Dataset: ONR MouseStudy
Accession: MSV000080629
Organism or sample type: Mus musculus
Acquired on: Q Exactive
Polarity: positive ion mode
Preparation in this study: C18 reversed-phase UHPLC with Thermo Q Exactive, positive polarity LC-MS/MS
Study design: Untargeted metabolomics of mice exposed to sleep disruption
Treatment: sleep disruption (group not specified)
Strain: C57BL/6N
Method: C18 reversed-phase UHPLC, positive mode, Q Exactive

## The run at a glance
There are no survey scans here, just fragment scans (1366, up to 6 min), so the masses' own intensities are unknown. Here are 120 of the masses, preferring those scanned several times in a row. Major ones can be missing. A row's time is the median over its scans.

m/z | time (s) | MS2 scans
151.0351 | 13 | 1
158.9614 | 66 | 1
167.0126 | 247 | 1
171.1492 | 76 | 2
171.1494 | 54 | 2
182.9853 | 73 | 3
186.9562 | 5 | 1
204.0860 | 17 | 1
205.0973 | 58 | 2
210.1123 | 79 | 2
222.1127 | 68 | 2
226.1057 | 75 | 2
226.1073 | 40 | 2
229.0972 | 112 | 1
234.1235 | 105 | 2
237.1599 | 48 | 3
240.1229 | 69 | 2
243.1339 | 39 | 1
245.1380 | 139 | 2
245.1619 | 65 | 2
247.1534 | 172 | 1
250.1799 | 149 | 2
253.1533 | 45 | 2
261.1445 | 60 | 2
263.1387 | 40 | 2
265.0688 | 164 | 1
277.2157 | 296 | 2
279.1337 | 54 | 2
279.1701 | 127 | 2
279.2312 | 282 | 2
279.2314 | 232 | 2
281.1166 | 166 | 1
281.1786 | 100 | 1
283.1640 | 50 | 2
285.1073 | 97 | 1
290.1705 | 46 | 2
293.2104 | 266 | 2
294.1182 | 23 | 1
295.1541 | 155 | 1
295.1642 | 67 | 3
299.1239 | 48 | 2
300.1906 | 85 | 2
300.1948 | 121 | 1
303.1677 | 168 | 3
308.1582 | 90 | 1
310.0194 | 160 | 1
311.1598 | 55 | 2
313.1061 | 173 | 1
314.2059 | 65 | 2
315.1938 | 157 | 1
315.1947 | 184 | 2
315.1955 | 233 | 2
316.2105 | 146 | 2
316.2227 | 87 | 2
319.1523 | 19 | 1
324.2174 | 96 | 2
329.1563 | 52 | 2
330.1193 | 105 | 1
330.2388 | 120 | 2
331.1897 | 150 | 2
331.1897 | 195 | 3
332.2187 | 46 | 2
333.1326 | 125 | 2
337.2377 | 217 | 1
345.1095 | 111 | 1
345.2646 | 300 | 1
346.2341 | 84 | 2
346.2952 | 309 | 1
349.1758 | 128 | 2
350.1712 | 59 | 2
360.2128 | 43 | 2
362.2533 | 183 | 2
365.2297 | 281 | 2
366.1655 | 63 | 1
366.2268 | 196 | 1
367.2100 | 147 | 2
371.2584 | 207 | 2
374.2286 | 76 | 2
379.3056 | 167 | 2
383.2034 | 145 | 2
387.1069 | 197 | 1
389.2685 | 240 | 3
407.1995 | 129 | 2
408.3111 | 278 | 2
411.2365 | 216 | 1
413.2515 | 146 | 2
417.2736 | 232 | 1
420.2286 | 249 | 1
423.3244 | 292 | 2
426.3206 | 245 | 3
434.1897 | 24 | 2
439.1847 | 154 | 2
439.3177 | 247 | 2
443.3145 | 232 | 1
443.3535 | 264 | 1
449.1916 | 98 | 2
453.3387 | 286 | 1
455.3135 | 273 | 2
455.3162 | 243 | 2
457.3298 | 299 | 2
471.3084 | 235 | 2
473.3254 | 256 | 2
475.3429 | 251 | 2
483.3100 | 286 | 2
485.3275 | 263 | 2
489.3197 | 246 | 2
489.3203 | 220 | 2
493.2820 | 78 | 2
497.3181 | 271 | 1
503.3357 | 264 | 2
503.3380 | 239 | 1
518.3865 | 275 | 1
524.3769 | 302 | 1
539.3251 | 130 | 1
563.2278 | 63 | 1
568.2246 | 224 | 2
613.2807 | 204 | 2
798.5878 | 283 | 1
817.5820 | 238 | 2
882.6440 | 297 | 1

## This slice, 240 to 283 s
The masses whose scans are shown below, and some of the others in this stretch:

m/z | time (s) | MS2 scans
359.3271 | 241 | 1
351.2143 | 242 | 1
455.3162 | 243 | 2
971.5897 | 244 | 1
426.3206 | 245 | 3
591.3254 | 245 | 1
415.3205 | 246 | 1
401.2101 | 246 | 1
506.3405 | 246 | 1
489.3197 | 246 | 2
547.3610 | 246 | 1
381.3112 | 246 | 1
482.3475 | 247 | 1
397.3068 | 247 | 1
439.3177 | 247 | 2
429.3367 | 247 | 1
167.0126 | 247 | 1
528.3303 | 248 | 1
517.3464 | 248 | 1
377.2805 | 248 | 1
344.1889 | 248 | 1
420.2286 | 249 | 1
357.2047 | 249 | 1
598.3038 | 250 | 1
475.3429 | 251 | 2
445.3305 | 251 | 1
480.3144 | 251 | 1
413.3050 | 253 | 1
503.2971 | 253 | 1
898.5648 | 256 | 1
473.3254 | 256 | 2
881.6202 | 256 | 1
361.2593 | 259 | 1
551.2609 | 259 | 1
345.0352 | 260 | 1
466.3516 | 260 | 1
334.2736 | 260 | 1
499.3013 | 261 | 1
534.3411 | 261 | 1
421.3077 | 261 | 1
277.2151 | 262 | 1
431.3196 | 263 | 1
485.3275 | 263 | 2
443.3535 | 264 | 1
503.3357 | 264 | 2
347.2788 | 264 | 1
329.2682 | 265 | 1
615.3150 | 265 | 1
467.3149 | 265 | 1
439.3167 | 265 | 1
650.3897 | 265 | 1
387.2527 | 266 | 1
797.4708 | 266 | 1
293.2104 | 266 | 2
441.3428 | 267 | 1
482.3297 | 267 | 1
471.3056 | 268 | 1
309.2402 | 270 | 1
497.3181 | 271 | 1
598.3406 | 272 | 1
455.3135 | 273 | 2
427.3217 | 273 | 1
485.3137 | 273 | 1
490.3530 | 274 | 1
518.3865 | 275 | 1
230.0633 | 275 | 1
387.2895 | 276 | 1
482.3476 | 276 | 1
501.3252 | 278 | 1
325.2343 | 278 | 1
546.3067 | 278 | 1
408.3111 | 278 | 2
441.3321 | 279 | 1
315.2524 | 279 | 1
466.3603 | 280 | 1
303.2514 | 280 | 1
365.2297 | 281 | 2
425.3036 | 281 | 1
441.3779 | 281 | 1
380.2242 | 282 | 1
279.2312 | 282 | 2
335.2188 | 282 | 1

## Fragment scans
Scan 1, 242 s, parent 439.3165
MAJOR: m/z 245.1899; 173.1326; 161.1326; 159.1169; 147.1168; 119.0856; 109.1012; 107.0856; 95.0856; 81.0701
Ion formula probably C24H43N2O5+. Another ion of the same compound would help confirm this. Confidence 0.86.
Peak formulas, by exact mass:
- 81.0701 C6H9+
- 95.0856 C7H11+
- 107.0856 C8H11+
- 109.1012 C8H13+
- 119.0856 C9H11+
- 147.1168 C11H15+
- 159.1169 C12H15+
- 161.1326 C12H17+
- 173.1326 C13H17+
- 245.1899 C17H25O+

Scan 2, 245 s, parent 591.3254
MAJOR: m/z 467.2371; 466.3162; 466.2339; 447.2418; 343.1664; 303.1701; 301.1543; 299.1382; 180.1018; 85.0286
Small ions: 85.0286 C4H5O2+.

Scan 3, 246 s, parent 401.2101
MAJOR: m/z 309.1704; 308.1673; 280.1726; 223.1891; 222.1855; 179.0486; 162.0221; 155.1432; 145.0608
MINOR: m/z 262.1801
Ion C19H33N2O5S+, likely [M+H]+ of C19H32N2O5S; structure open. Confidence 0.80. Likely class: Carboxylic acids and derivatives.
Peak formulas, by exact mass:
- 145.0608 C5H9N2O3+
- 155.1432 C10H19O+
- 162.0221 C5H8NO3S+
- 222.1855 C14H24NO+
- 262.1801 C16H24NO2+
- 280.1726 C16H26NOS+
- 308.1673 C17H26NO2S+

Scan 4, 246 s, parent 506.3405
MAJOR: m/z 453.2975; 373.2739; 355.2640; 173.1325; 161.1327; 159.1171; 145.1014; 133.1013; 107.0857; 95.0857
Small ions: 173.1325 C13H17+, 161.1327 C12H17+, 159.1171 C12H15+, 145.1014 C11H13+, 133.1013 C10H13+, 107.0857 C8H11+, 95.0857 C7H11+.

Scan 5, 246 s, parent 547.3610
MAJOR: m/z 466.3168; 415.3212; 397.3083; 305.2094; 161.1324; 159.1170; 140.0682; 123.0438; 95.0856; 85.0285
Neutral losses: C5H8O4 to 415.3212. Small ions: 161.1324 C12H17+, 159.1170 C12H15+, 95.0856 C7H11+, 85.0285 C4H5O2+.

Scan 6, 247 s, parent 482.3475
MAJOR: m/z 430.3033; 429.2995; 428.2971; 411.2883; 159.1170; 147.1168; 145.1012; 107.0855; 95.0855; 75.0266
The ion is C27H48NO6+. Confidence 0.91. Likely class: Steroids and steroid derivatives. This scan alone may not settle the call.
Peak formulas, by exact mass:
- 95.0855 C7H11+
- 107.0855 C8H11+
- 145.1012 C11H13+
- 147.1168 C11H15+
- 159.1170 C12H15+
- 411.2883 C27H39O3+
- 429.2995 C27H41O4+

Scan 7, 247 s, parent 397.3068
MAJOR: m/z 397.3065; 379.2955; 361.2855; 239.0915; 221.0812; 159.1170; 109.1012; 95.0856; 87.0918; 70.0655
Ion formula probably C22H41N2O4+. Confidence 0.73.
Peak formulas, by exact mass:
- 70.0655 C4H8N+
- 87.0918 C4H11N2+
- 95.0856 C7H11+
- 109.1012 C8H13+
- 159.1170 C12H15+
- 361.2855 C22H37N2O2+
- 379.2955 C22H39N2O3+
- 397.3065 C22H41N2O4+ (precursor)

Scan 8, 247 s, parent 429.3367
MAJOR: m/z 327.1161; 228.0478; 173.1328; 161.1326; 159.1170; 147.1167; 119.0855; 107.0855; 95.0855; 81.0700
The ion is C28H45O3+. Confidence 1.00.
Peak formulas, by exact mass:
- 81.0700 C6H9+
- 95.0855 C7H11+
- 107.0855 C8H11+
- 119.0855 C9H11+
- 147.1167 C11H15+
- 159.1170 C12H15+
- 161.1326 C12H17+
- 173.1328 C13H17+

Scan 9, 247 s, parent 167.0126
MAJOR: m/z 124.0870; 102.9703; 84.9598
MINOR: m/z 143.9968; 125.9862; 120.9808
Reads as calcium adduct ion (CaC5H7N2O2+). Confidence 0.89.

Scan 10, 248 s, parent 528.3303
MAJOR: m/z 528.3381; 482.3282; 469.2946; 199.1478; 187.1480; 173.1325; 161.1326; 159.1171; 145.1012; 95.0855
Formula candidates: C31H46NO6+, score 0.71. Under C31H46NO6+: peaks explained: 482.3282 C30H44NO4+, 469.2946 C29H41O5+, 199.1478 C15H19+, 187.1480 C14H19+, 173.1325 C13H17+, 161.1326 C12H17+, 159.1171 C12H15+, 145.1012 C11H13+, 95.0855 C7H11+.

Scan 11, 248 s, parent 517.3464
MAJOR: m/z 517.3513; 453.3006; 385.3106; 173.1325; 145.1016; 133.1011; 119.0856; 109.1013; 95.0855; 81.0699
Small ions: 173.1325 C13H17+, 145.1016 C11H13+, 133.1011 C10H13+, 119.0856 C9H11+, 109.1013 C8H13+, 95.0855 C7H11+, 81.0699 C6H9+.

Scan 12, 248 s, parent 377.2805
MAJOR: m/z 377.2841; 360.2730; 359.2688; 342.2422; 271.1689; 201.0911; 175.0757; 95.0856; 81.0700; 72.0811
Ion formula probably C22H37N2O3+. This scan alone may not settle the call. Confidence 0.84.
Peak formulas, by exact mass:
- 72.0811 C4H10N+
- 81.0700 C6H9+
- 95.0856 C7H11+
- 175.0757 C11H11O2+
- 201.0911 C13H13O2+
- 342.2422 C22H32NO2+
- 359.2688 C22H35N2O2+
- 377.2841 C22H37N2O3+ (precursor)

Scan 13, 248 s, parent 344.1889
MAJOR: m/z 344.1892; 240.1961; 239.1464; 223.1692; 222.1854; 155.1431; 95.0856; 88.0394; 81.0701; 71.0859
Ion C17H30NO4S+, likely [M+H]+ of C17H29NO4S; structure open. Confidence 0.78. Likely class: Carboxylic acids and derivatives.
Peak formulas, by exact mass:
- 71.0859 C5H11+
- 81.0701 C6H9+
- 88.0394 C3H6NO2+
- 95.0856 C7H11+
- 155.1431 C10H19O+
- 222.1854 C14H24NO+
- 223.1692 C14H23O2+
- 239.1464 C14H23OS+
- 240.1961 C14H26NO2+
- 344.1892 C17H30NO4S+ (precursor)

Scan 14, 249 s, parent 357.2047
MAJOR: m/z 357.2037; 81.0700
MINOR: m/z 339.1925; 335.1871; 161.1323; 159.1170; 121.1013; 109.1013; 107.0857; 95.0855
Ion C20H30NaO4+, likely [M+Na]+ of C20H30O4; structure open. Confidence 0.95.
Peak formulas, by exact mass:
- 81.0700 C6H9+
- 95.0855 C7H11+
- 107.0857 C8H11+
- 109.1013 C8H13+
- 159.1170 C12H15+
- 161.1323 C12H17+
- 339.1925 C20H28NaO3+
- 357.2037 C20H30NaO4+ (precursor)

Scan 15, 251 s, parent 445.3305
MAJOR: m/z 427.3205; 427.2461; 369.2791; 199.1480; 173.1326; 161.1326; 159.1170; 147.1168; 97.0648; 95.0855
Ion C28H45O4+, likely [M+H]+ of C28H44O4; structure open. Confidence 0.75.
Peak formulas, by exact mass:
- 95.0855 C7H11+
- 97.0648 C6H9O+
- 147.1168 C11H15+
- 159.1170 C12H15+
- 161.1326 C12H17+
- 173.1326 C13H17+
- 199.1480 C15H19+
- 369.2791 C25H37O2+
- 427.3205 C28H43O3+

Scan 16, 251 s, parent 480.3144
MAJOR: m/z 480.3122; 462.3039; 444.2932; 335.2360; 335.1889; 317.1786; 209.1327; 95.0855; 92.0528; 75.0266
Ion C27H46NO4S+, likely [M+H]+ of C27H45NO4S; structure open. Confidence 0.93. Likely class: Steroids and steroid derivatives.
Peak formulas, by exact mass:
- 75.0266 C3H7S+
- 92.0528 C3H10NS+
- 95.0855 C7H11+
- 209.1327 C16H17+
- 317.1786 C16H29O4S+
- 335.2360 C24H31O+
- 444.2932 C27H42NO2S+
- 462.3039 C27H44NO3S+
- 480.3122 C27H46NO4S+ (precursor)
Possible structures for C27H45NO4S [M+H]+ (probability):
- CSCCNC(=O)CCC(C)C1CCC2C3C(O)CC4CC(O)CCC4(C)C3CC(=O)C12C (in silico) (0.22)
- something else (0.78)

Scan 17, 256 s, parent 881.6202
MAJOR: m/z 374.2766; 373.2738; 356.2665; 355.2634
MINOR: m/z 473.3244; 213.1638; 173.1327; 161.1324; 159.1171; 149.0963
Small ions: 173.1327 C13H17+, 161.1324 C12H17+, 159.1171 C12H15+.

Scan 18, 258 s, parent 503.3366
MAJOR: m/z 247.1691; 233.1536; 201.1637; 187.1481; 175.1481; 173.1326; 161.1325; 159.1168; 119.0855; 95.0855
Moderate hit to ilexgeninA, CC1CCC2(C(=O)O)CCC3(C)C(=CCC4C5(C)CCC(O)C(C)(C(=O)O)C5CCC43C)C2C1(C)O; C30H46O6 as [M+H]+. The formula is firmer than the structure. Compound class: Prenol lipids.
Peak formulas, by exact mass:
- 95.0855 C7H11+
- 119.0855 C9H11+
- 159.1168 C12H15+
- 161.1325 C12H17+
- 173.1326 C13H17+
- 175.1481 C13H19+
- 187.1481 C14H19+
- 201.1637 C15H21+
- 247.1691 C16H23O2+

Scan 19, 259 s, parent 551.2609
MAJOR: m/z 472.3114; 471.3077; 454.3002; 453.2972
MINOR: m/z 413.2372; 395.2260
Ion C27H44NaO8S+, likely [M+Na]+ of C27H44O8S; structure open. Confidence 0.92. Likely class: Steroids and steroid derivatives.
Peak formulas, by exact mass:
- 413.2372 C22H37O5S+
- 453.2972 C27H42NaO4+
- 471.3077 C27H44NaO5+

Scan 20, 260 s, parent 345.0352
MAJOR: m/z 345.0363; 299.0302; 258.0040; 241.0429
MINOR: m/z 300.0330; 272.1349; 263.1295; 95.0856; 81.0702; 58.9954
Ion C16H13N2O3S2+, likely [M+H]+ of C16H12N2O3S2; structure open. Confidence 0.90.
Peak formulas, by exact mass:
- 58.9954 C2H3S+
- 241.0429 C13H9N2OS+
- 258.0040 C13H8NOS2+
- 299.0302 C15H11N2OS2+
- 345.0363 C16H13N2O3S2+ (precursor)
Possible structures for C16H12N2O3S2 [M+H]+ (probability):
- O=C(O)C1CSC(C2=NC3=CC(C=c4cc(O)ccc4=C3)S2)=N1 (0.08)
- COc1ccc2c(ccc3nc(C4=NC(C(=O)O)CS4)sc32)c1 (in silico) (0.05)
- something else (0.87)

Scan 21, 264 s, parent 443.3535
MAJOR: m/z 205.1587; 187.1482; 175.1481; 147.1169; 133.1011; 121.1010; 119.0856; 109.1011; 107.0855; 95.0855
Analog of Soyaspongenol C (CC1(C)C=CC2(C)CCC3(C)C(=CCC4C5(C)CCC(O)C(C)(CO)C5CCC43C)C2C1); mass difference +1.9793, +O -CH2. That gives C29H46O3 ([M+H]+). The link is tentative.
Peak formulas, by exact mass:
- 95.0855 C7H11+
- 107.0855 C8H11+
- 109.1011 C8H13+
- 119.0856 C9H11+
- 133.1011 C10H13+
- 147.1169 C11H15+
- 175.1481 C13H19+
- 187.1482 C14H19+
- 205.1587 C14H21O+

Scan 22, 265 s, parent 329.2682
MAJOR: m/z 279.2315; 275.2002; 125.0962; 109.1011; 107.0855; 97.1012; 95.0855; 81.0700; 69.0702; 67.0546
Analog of FA 18:1;O2; mass difference +14.0157, +CH2. Ion C19H37O4+, neutral C19H36O4. The formula is firmer than the structure.
Peak formulas, by exact mass:
- 67.0546 C5H7+
- 69.0702 C5H9+
- 81.0700 C6H9+
- 95.0855 C7H11+
- 97.1012 C7H13+
- 107.0855 C8H11+
- 109.1011 C8H13+
- 125.0962 C8H13O+
- 279.2315 C18H31O2+

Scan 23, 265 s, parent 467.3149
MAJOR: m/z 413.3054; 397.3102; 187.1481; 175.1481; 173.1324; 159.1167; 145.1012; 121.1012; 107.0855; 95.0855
Appears at about the same time as scan 18, and together they fit one molecule, C30H46O6, as [M+H]+ there and [M+H-2H2O]+ here. So this ion is probably C30H43O4+.
Peak formulas, by exact mass:
- 95.0855 C7H11+
- 107.0855 C8H11+
- 145.1012 C11H13+
- 159.1167 C12H15+
- 173.1324 C13H17+
- 175.1481 C13H19+
- 187.1481 C14H19+
- 397.3102 C27H41O2+
- 413.3054 C27H41O3+

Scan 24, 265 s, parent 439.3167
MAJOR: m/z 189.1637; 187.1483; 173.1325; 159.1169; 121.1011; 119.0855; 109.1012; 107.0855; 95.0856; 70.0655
Level 4: C24H43N2O5+.
Peak formulas, by exact mass:
- 70.0655 C4H8N+
- 95.0856 C7H11+
- 107.0855 C8H11+
- 109.1012 C8H13+
- 119.0855 C9H11+
- 159.1169 C12H15+
- 173.1325 C13H17+
- 187.1483 C14H19+
- 189.1637 C14H21+

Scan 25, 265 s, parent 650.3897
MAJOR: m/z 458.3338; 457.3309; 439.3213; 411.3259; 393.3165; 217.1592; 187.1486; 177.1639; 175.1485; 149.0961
Ion C35H56NO10+, likely [M+NH4]+ of C35H52O10; structure open. Confidence 0.90.
Peak formulas, by exact mass:
- 149.0961 C10H13O+
- 175.1485 C13H19+
- 177.1639 C13H21+
- 187.1486 C14H19+
- 217.1592 C15H21O+
- 393.3165 C28H41O+
- 411.3259 C28H43O2+
- 439.3213 C29H43O3+
- 457.3309 C29H45O4+

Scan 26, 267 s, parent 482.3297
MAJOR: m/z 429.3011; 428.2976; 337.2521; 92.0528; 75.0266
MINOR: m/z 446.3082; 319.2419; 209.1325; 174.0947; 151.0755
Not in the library, but it fragments like Met-CA (CSCCC(NC(=O)CCC(C)C1CCC2C3C(O)CC4CC(O)CCC4(C)C3CC(O)C12C)C(=O)O) offset by -58.0055 = -C2H2O2. Formula C27H47NO4S, [M+H]+. The formula is firmer than the structure.
Peak formulas, by exact mass:
- 75.0266 C3H7S+
- 92.0528 C3H10NS+
- 174.0947 C8H16NOS+
- 209.1325 C16H17+
- 319.2419 C24H31+
- 337.2521 C24H33O+
- 428.2976 C27H42NOS+
- 446.3082 C27H44NO2S+

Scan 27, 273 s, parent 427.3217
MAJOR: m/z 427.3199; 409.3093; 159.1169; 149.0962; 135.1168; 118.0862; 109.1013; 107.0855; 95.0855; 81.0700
The ion is C28H43O3+. Confidence 1.00.
Peak formulas, by exact mass:
- 81.0700 C6H9+
- 95.0855 C7H11+
- 107.0855 C8H11+
- 109.1013 C8H13+
- 135.1168 C10H15+
- 149.0962 C10H13O+
- 159.1169 C12H15+
- 409.3093 C28H41O2+
- 427.3199 C28H43O3+ (precursor)

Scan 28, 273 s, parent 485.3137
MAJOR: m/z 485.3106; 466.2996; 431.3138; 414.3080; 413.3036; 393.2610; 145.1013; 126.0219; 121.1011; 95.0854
Ion formula probably C26H45O8+. This scan alone may not settle the call. Confidence 0.63.
Peak formulas, by exact mass:
- 95.0854 C7H11+
- 145.1013 C11H13+
- 393.2610 C23H37O5+
- 485.3106 C26H45O8+ (precursor)
Possible structures for C26H44O8 [M+H]+ (probability):
- Darutoside, CC1(C(O)CO)C=C2CCC3C(C)(C)C(OC4OC(CO)C(O)C(O)C4O)CCC3(C)C2CC1 (0.07)
- Creticoside C, CC1(C)CC(OC2OC(CO)C(O)C(O)C2O)CC2(C)C1C(O)CC13CC(CCC12)C(C)(O)C3 (0.06)
- C=C1CCC2C(C)(COC3OC(CO)C(O)C(O)C3O)CCCC2(C)C1CCC(=CCO)CO (0.03)
- C=C1C(OC2OC(CO)C(O)C(O)C2O)CC2C(C)(C)C(O)CCC2(C)C1CCC(C)=CCO (0.03)
- something else (0.81)

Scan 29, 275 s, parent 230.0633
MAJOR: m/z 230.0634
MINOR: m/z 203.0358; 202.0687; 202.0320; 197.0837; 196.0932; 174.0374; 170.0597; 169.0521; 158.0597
Ion C13H12NOS+, likely [M+H]+ of C13H11NOS; structure open. Confidence 0.91.
Peak formulas, by exact mass:
- 158.0597 C10H8NO+
- 170.0597 C11H8NO+
- 174.0374 C10H8NS+
- 202.0320 C11H8NOS+
- 202.0687 C12H12NS+
- 230.0634 C13H12NOS+ (precursor)
Possible structures for C13H11NOS [M+H]+ (probability):
- CCN1C(=O)c2cccc3c(S)ccc1c23 (in silico) (0.13)
- something else (0.87)

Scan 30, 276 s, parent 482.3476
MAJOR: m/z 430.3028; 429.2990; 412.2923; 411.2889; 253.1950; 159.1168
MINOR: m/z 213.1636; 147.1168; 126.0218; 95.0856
Ion C27H48NO6+, likely [M+NH4]+ of C27H44O6; structure open. Confidence 0.99. Likely class: Steroids and steroid derivatives.
Peak formulas, by exact mass:
- 95.0856 C7H11+
- 147.1168 C11H15+
- 159.1168 C12H15+
- 213.1636 C16H21+
- 253.1950 C19H25+
- 411.2889 C27H39O3+
- 429.2990 C27H41O4+

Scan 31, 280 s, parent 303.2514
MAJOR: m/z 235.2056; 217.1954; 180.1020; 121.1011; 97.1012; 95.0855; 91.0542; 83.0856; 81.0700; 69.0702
Ion C17H35O4+, likely [M+H]+ of C17H34O4; structure open. Confidence 0.98. Likely class: Fatty Acyls.
Peak formulas, by exact mass:
- 69.0702 C5H9+
- 81.0700 C6H9+
- 83.0856 C6H11+
- 91.0542 C7H7+
- 95.0855 C7H11+
- 97.1012 C7H13+
- 217.1954 C16H25+
- 235.2056 C16H27O+
Possible structures for C17H34O4 [M+H]+ (probability):
- methyl 10,16-dihydroxyhexadecanoate, COC(=O)CCCCCCCCC(O)CCCCCCO (0.28)
- methyl 9,16-dihydroxyhexadecanoate, COC(=O)CCCCCCCC(O)CCCCCCCO (0.14)
- methyl 7,16-dihydroxyhexadecanoate, COC(=O)CCCCCC(O)CCCCCCCCCO (0.04)
- methyl 8,16-dihydroxyhexadecanoate, COC(=O)CCCCCCC(O)CCCCCCCCO (0.03)
- something else (0.51)

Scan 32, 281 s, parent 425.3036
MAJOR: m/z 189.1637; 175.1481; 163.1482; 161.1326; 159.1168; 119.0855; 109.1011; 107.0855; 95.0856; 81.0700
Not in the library, but it fragments like 3-Hydroxy-11-ursen-28,13-olide (CC1CCC23CCC4(C)C5(C)CCC6C(C)(C)C(O)CCC6(C)C5C=CC4(OC2=O)C3C1C) offset by -30.0470 = -C2H6. Ion C28H41O3+, neutral C28H40O3. The link is tentative.
Peak formulas, by exact mass:
- 81.0700 C6H9+
- 95.0856 C7H11+
- 107.0855 C8H11+
- 109.1011 C8H13+
- 119.0855 C9H11+
- 159.1168 C12H15+
- 161.1326 C12H17+
- 163.1482 C12H19+
- 175.1481 C13H19+
- 189.1637 C14H21+

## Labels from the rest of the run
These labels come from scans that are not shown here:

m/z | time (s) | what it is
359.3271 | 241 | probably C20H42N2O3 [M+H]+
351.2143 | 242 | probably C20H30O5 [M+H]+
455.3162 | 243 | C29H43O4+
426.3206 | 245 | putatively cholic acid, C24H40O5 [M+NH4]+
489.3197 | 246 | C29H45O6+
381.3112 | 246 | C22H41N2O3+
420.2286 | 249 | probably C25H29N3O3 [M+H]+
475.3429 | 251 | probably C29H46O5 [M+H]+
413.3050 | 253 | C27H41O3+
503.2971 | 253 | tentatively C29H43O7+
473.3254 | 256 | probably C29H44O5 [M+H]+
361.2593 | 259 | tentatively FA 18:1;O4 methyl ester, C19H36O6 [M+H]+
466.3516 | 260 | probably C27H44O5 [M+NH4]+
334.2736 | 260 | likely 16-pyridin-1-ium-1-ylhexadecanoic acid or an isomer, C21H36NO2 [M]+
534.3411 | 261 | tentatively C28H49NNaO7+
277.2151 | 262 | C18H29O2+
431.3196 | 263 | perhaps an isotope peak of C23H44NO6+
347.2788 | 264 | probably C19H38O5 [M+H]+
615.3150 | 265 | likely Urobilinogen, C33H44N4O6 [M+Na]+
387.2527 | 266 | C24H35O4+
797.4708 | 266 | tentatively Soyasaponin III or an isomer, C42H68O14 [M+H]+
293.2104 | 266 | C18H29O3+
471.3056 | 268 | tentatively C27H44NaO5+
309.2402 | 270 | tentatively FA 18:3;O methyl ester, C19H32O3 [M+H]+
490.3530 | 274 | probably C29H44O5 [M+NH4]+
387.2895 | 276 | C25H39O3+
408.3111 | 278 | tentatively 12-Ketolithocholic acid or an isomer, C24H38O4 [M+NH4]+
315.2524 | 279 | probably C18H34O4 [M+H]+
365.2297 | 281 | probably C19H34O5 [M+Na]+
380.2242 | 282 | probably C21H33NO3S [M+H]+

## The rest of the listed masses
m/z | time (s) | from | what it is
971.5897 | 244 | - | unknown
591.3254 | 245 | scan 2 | unknown
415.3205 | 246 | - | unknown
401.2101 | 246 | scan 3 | probably C19H32N2O5S [M+H]+
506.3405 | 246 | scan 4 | unknown
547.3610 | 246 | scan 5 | unknown
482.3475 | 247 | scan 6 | probably C27H48NO6+
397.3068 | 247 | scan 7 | tentatively C22H41N2O4+
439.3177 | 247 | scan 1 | tentatively C24H43N2O5+
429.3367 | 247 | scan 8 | C28H45O3+
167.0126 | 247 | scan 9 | probably a calcium adduct ion
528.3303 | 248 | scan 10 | unknown
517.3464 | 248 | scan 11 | unknown
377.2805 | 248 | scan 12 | tentatively C22H37N2O3+
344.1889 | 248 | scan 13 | probably C17H29NO4S [M+H]+
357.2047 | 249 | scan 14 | probably C20H30O4 [M+Na]+
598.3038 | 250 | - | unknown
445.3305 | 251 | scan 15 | probably C28H44O4 [M+H]+
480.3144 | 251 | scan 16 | probably C27H45NO4S [M+H]+
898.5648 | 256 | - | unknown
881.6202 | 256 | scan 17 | unknown
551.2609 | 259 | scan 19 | probably C27H44O8S [M+Na]+
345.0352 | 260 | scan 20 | probably C16H12N2O3S2 [M+H]+
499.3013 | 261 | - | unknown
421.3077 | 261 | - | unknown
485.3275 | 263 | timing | probably [M+H-H2O]+ of the molecule that gives 503.3357 (tentatively ilexgeninA or an isomer)
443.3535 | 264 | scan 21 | probably C29H46O3 [M+H]+
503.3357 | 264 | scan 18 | tentatively ilexgeninA or an isomer, C30H46O6 [M+H]+
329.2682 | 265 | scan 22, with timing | probably [M+H-H2O]+ of the molecule that gives 347.2788 (C19H38O5)
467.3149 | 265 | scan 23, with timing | probably [M+H-2H2O]+ of the molecule that gives 503.3357 (tentatively ilexgeninA or an isomer)
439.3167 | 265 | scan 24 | C24H43N2O5+
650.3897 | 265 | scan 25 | probably C35H52O10 [M+NH4]+
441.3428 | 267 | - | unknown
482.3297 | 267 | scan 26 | probably C27H47NO4S [M+H]+
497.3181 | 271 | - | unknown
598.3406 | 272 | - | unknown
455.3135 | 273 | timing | probably [M+H-H2O]+ of the molecule that gives 490.3530 (C29H44O5)
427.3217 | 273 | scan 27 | C28H43O3+
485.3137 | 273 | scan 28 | tentatively C26H45O8+
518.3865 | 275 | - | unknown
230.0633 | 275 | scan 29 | probably C13H11NOS [M+H]+
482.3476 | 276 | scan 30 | probably C27H44O6 [M+NH4]+
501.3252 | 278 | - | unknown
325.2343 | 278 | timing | probably [M+Na]+ of the molecule that gives 303.2514 (C17H34O4)
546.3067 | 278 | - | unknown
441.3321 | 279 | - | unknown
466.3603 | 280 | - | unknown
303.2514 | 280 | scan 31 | probably C17H34O4 [M+H]+
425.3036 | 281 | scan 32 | C28H41O3+
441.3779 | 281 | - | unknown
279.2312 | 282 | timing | probably [M+H-2H2O]+ of the molecule that gives 315.2524 (C18H34O4)
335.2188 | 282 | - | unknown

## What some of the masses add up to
- At 264 s, 3 masses probably come from one molecule, tentatively ilexgeninA or an isomer (C30H46O6): 503.3357 [M+H]+, 485.3275 [M+H-H2O]+ and 467.3149 [M+H-2H2O]+.
- At 264 s, 2 masses probably come from one molecule, C19H38O5: 347.2788 [M+H]+ and 329.2682 [M+H-H2O]+.
- At 274 s, 2 masses probably come from one molecule, C29H44O5: 490.3530 [M+NH4]+ and 455.3135 [M+H-H2O]+.
- At 279 s, 2 masses probably come from one molecule, C18H34O4: 315.2524 [M+H]+ and 279.2312 [M+H-2H2O]+.
- At 280 s, 2 masses probably come from one molecule, C17H34O4: 303.2514 [M+H]+ and 325.2343 [M+Na]+.